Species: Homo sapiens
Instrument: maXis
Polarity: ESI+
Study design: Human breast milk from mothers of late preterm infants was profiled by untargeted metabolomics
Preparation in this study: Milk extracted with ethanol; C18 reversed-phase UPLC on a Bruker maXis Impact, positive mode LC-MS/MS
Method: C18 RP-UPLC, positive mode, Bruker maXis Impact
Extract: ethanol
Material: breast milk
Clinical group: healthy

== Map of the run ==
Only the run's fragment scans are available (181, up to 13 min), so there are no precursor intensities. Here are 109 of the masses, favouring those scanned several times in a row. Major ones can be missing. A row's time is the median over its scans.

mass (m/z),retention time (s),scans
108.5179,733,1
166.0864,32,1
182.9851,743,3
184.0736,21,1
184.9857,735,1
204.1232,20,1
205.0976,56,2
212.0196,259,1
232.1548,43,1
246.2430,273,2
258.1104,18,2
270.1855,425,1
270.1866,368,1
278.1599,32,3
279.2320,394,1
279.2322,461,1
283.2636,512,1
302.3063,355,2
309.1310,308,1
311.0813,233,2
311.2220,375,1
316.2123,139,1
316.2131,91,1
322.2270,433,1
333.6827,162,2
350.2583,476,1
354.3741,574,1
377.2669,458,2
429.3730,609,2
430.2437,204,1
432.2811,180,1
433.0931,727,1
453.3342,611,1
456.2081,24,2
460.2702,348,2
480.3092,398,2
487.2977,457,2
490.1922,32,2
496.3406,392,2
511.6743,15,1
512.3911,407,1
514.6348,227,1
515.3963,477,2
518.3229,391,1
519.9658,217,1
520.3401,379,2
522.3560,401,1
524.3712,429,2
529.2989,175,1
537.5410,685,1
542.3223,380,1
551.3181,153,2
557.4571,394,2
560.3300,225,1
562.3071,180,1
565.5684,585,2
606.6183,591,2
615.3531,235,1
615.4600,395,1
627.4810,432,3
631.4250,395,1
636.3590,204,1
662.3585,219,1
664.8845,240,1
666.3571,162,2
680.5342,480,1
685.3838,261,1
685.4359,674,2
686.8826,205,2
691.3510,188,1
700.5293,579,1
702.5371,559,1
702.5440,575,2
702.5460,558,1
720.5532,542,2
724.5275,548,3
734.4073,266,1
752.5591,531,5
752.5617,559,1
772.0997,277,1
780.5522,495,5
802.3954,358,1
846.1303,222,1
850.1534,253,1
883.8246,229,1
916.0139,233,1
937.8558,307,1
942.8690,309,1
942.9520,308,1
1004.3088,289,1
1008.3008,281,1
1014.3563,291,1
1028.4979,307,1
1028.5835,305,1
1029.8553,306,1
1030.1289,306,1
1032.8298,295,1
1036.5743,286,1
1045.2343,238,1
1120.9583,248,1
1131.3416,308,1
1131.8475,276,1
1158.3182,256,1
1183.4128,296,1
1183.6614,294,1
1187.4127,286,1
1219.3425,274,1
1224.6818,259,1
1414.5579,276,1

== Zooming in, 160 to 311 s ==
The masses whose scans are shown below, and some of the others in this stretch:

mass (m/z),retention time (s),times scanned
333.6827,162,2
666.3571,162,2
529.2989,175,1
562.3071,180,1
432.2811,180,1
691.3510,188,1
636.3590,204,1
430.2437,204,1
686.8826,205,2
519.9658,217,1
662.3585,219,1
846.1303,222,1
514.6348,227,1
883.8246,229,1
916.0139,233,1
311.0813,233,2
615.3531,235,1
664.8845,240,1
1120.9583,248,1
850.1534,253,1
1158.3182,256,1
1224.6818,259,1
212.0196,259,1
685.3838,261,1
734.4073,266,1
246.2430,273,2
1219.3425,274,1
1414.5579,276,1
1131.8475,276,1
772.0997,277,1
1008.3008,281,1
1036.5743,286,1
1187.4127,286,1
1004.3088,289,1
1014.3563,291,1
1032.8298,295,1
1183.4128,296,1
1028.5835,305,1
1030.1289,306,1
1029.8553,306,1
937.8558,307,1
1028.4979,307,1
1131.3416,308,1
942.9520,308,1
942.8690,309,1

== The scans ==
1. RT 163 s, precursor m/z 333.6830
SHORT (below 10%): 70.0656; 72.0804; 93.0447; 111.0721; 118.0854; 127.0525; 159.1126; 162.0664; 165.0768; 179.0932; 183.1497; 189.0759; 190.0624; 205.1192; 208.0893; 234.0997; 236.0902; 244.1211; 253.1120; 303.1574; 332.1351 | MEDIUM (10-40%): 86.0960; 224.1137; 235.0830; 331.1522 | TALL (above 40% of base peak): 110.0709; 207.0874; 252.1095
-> Small ions: 110.0709 C5H8N3+, 86.0960 C5H12N+, 72.0804 C4H10N+. No confident formula. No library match.

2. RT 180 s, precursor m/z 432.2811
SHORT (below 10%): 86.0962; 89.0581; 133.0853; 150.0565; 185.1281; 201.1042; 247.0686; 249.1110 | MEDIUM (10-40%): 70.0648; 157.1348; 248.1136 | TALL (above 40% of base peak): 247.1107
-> Ion formula C18H42NO10+; adduct and structure open. This scan alone may not settle the call. Some main peaks are unassigned, so the spectrum may be mixed.

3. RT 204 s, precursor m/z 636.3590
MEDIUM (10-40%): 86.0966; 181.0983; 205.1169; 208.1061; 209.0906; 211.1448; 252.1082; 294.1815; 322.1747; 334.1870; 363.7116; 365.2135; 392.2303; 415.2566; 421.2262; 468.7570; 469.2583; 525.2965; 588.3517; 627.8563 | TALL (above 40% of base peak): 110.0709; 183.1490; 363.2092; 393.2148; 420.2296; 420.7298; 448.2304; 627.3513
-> Small ions: 110.0709 C5H8N3+, 86.0966 C5H12N+. No confident formula. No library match.

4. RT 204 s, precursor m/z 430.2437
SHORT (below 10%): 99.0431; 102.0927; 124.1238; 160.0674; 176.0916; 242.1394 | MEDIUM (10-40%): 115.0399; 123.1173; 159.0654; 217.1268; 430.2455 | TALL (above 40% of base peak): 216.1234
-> [M+H]+ of C21H35NO8, probably COC(=O)CCC(=O)OCCN1C(C)(C)CC(OC(=O)CCC(=O)OC)CC1(C)C.
Chance of each structure for C21H35NO8 [M+H]+: COC(=O)CCC(=O)OCCN1C(C)(C)CC(OC(=O)CCC(=O)OC)CC1(C)C (0.78); other (0.22)
Annotated peaks: 115.0399 C5H7O3+ (*C(=O)CCC(=O)OC); 123.1173 C9H15+; 159.0654 C7H11O4+ (*CCOC(=O)CCC(=O)OC); 176.0916 C7H14NO4+; 216.1234 C10H18NO4+; 242.1394 C12H20NO4+; 430.2455 precursor

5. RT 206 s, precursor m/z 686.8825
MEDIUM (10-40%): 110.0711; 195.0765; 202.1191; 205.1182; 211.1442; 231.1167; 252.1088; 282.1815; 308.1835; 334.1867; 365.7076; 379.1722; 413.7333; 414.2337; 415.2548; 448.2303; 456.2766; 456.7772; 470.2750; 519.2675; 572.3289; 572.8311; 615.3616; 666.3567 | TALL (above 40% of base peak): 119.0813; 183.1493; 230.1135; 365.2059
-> Small ions: 119.0813 C4H11N2O2+, 110.0711 C5H8N3+. No confident formula. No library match.

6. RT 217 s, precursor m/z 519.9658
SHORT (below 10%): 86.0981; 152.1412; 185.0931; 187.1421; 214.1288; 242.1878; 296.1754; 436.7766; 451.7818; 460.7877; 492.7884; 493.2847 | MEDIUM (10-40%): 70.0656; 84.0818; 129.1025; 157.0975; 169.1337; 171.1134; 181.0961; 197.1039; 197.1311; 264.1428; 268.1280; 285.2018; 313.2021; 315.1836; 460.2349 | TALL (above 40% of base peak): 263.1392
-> Small ions: 171.1134 C8H15N2O2+, 169.1337 C9H17N2O+, 157.0975 C7H13N2O2+, 129.1025 C6H13N2O+, 70.0656 C4H8N+. No confident formula. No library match.

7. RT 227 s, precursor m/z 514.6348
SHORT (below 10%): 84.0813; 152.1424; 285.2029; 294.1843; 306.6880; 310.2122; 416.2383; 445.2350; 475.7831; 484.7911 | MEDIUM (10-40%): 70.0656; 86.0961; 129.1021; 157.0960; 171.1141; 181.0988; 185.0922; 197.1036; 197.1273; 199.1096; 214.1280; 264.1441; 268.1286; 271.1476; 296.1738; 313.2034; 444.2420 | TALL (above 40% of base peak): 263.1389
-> Small ions: 129.1021 C6H13N2O+, 86.0961 C5H12N+, 84.0813 C5H10N+, 70.0656 C4H8N+. No confident formula. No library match.

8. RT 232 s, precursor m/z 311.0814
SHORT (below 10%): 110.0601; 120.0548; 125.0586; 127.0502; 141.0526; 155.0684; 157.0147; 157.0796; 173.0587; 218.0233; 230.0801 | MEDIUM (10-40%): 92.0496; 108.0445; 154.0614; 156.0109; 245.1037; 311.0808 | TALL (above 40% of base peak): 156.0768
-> [M+H]+ of C12H14N4O4S, probably Sulfadimethoxine, COc1cc(NS(=O)(=O)c2ccc(N)cc2)nc(OC)n1.
Chance of each structure for C12H14N4O4S [M+H]+: Sulfadimethoxine, COc1cc(NS(=O)(=O)c2ccc(N)cc2)nc(OC)n1 (0.79); sulphamoprine, COc1cc(OC)nc(NS(=O)(=O)c2ccc(N)cc2)n1 (0.09); Sulfadoxine, COc1ncnc(NS(=O)(=O)c2ccc(N)cc2)c1OC (0.05); other (0.07)
Annotated peaks: 92.0496 C6H6N+ (*c1ccc(N)cc1); 108.0445 C6H6NO+; 154.0614 C6H8N3O2+ (*Nc1cc(OC)nc(OC)n1); 156.0109 C6H6NO2S+ (*S(=O)(=O)c1ccc(N)cc1); 156.0768 C6H10N3O2+ (*Nc1cc(OC)nc(OC)n1); 218.0233 C6H8N3O4S+ (*S(=O)(=O)Nc1cc(OC)nc(OC)n1); 245.1037 C12H13N4O2+ loss of H2O2S; 311.0808 precursor

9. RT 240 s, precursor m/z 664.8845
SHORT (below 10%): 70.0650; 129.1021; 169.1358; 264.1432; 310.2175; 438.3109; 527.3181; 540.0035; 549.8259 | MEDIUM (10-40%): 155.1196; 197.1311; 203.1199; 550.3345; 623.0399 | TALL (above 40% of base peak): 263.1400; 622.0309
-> Small ions: 129.1021 C6H13N2O+, 70.0650 C4H8N+. No confident formula. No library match.

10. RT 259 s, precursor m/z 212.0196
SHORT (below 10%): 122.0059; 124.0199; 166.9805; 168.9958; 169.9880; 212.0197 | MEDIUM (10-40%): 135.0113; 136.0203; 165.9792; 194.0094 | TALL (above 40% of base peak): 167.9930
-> Tentative composition C9H10NOS2+. This spectrum alone may not be enough to confirm it.
Chance of each structure for C9H9NOS2 [M+H]+: 2-(1,3-benzothiazol-2-ylsulfanyl)ethanol, OCCSc1nc2ccccc2s1 (0.45); other (0.55)
Annotated peaks: 167.9930 C7H6NS2+ loss of C2H4O; 194.0094 C9H8NS2+ loss of H2O; 212.0197 precursor

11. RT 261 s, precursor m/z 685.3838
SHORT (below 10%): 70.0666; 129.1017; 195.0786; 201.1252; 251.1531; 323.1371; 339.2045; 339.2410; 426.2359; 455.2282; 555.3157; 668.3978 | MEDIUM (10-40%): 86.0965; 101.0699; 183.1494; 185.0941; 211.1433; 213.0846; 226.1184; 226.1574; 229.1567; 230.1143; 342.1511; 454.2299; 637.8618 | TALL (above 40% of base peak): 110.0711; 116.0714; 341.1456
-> Small ions: 110.0711 C5H8N3+, 86.0965 C5H12N+. No confident formula. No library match.

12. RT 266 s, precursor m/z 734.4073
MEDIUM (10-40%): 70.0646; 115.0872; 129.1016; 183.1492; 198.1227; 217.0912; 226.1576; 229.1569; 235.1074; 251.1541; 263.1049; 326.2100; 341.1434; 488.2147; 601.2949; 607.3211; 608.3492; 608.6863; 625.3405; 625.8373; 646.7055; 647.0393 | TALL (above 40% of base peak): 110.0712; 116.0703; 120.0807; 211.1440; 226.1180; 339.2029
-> Small ions: 120.0807 C8H10N+, 116.0703 C5H10NO2+, 115.0872 C5H11N2O+, 110.0712 C5H8N3+, 70.0646 C4H8N+. No confident formula. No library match.

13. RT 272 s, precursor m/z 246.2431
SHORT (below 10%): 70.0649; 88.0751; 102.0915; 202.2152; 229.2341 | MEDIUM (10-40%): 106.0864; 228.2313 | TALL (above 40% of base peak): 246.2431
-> Ion formula C14H32NO2+; adduct and structure open. Class: Fatty Acyls.

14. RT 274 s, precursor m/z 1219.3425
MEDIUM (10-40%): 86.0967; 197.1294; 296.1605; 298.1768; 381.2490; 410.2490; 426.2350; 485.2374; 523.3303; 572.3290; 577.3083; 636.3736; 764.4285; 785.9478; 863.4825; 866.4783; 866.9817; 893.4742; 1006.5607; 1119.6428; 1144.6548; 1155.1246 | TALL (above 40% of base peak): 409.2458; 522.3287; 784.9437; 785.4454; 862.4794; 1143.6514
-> Small ions: 86.0967 C5H12N+. No confident formula. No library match.

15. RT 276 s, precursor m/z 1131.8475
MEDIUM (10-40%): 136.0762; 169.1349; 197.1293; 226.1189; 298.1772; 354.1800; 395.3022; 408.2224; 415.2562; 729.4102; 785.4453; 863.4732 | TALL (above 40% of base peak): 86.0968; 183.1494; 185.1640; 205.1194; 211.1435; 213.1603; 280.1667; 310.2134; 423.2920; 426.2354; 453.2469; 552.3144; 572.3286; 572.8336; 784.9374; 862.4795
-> Small ions: 136.0762 C8H10NO+, 86.0968 C5H12N+. No confident formula. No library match.

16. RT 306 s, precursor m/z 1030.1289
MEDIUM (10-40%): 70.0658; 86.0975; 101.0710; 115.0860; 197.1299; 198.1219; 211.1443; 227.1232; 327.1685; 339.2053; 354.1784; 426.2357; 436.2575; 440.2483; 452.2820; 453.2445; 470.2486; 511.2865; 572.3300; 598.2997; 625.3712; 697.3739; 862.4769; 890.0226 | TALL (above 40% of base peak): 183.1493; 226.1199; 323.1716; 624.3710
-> Small ions: 101.0710 C4H9N2O+, 70.0658 C4H8N+. No confident formula. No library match.

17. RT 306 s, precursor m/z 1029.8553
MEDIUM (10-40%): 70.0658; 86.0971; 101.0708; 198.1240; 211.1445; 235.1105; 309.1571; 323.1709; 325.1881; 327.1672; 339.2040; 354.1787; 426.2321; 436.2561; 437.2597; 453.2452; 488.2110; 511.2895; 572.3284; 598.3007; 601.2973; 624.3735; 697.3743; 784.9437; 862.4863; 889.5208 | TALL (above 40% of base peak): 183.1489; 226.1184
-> Small ions: 101.0708 C4H9N2O+, 86.0971 C5H12N+, 70.0658 C4H8N+. No confident formula. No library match.

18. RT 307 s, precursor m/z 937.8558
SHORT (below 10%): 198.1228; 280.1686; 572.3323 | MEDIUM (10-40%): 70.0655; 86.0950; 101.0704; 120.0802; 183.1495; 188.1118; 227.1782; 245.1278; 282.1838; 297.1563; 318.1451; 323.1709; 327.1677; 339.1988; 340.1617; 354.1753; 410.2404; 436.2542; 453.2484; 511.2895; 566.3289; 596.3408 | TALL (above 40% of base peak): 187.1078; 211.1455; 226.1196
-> Small ions: 101.0704 C4H9N2O+, 70.0655 C4H8N+. No confident formula. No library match.

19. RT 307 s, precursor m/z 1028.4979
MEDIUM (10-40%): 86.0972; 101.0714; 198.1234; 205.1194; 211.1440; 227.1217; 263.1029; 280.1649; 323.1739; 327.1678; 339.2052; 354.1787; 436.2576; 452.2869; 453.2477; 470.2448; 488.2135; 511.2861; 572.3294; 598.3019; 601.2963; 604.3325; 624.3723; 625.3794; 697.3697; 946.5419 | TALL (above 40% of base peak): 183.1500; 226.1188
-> Small ions: 101.0714 C4H9N2O+. No confident formula. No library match.

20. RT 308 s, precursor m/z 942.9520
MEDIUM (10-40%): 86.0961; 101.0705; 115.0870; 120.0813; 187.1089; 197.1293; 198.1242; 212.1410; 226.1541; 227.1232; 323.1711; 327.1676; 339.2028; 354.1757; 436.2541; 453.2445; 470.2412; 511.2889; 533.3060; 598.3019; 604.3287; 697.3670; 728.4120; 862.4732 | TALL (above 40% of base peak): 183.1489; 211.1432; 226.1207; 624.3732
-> Small ions: 120.0813 C8H10N+, 115.0870 C5H11N2O+, 101.0705 C4H9N2O+, 86.0961 C5H12N+. No confident formula. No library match.

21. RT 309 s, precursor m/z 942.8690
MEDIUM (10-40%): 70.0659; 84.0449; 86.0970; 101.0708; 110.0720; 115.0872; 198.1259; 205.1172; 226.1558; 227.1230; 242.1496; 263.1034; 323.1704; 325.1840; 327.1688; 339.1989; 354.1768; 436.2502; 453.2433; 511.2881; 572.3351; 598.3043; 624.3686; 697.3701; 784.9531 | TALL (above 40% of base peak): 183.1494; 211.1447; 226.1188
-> Small ions: 115.0872 C5H11N2O+, 101.0708 C4H9N2O+, 86.0970 C5H12N+, 84.0449 C4H6NO+. No confident formula. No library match.

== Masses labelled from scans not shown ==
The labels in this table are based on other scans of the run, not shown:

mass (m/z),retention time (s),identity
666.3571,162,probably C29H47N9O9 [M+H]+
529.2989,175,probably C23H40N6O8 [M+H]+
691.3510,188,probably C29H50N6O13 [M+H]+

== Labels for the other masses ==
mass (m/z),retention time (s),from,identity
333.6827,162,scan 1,unlabelled
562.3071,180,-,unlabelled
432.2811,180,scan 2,probably C18H42NO10+ (the spectrum may be mixed)
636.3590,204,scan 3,unlabelled
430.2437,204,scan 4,"likely COC(=O)CCC(=O)OCCN1C(C)(C)CC(OC(=O)CCC(=O)OC)CC1(C)C, C21H35NO8 [M+H]+, usually a lab contaminant"
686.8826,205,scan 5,unlabelled
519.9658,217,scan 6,unlabelled
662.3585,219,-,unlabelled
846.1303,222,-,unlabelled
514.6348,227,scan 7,unlabelled
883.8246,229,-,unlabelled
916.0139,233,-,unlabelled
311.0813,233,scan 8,"likely Sulfadimethoxine, C12H14N4O4S [M+H]+, often an added standard"
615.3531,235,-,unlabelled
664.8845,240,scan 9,unlabelled
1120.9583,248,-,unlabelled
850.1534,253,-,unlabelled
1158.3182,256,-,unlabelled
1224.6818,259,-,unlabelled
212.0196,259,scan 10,tentatively C9H10NOS2+
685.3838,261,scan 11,unlabelled
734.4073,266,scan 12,unlabelled
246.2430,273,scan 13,C14H32NO2+
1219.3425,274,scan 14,unlabelled
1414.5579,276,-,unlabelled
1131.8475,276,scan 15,unlabelled
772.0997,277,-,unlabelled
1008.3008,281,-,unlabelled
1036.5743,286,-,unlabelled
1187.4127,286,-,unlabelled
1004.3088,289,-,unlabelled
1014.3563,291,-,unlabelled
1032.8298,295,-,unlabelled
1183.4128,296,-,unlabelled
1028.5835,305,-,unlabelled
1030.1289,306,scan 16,unlabelled
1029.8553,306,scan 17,unlabelled
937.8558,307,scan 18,unlabelled
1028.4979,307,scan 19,unlabelled
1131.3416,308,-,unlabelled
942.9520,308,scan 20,unlabelled
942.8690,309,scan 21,unlabelled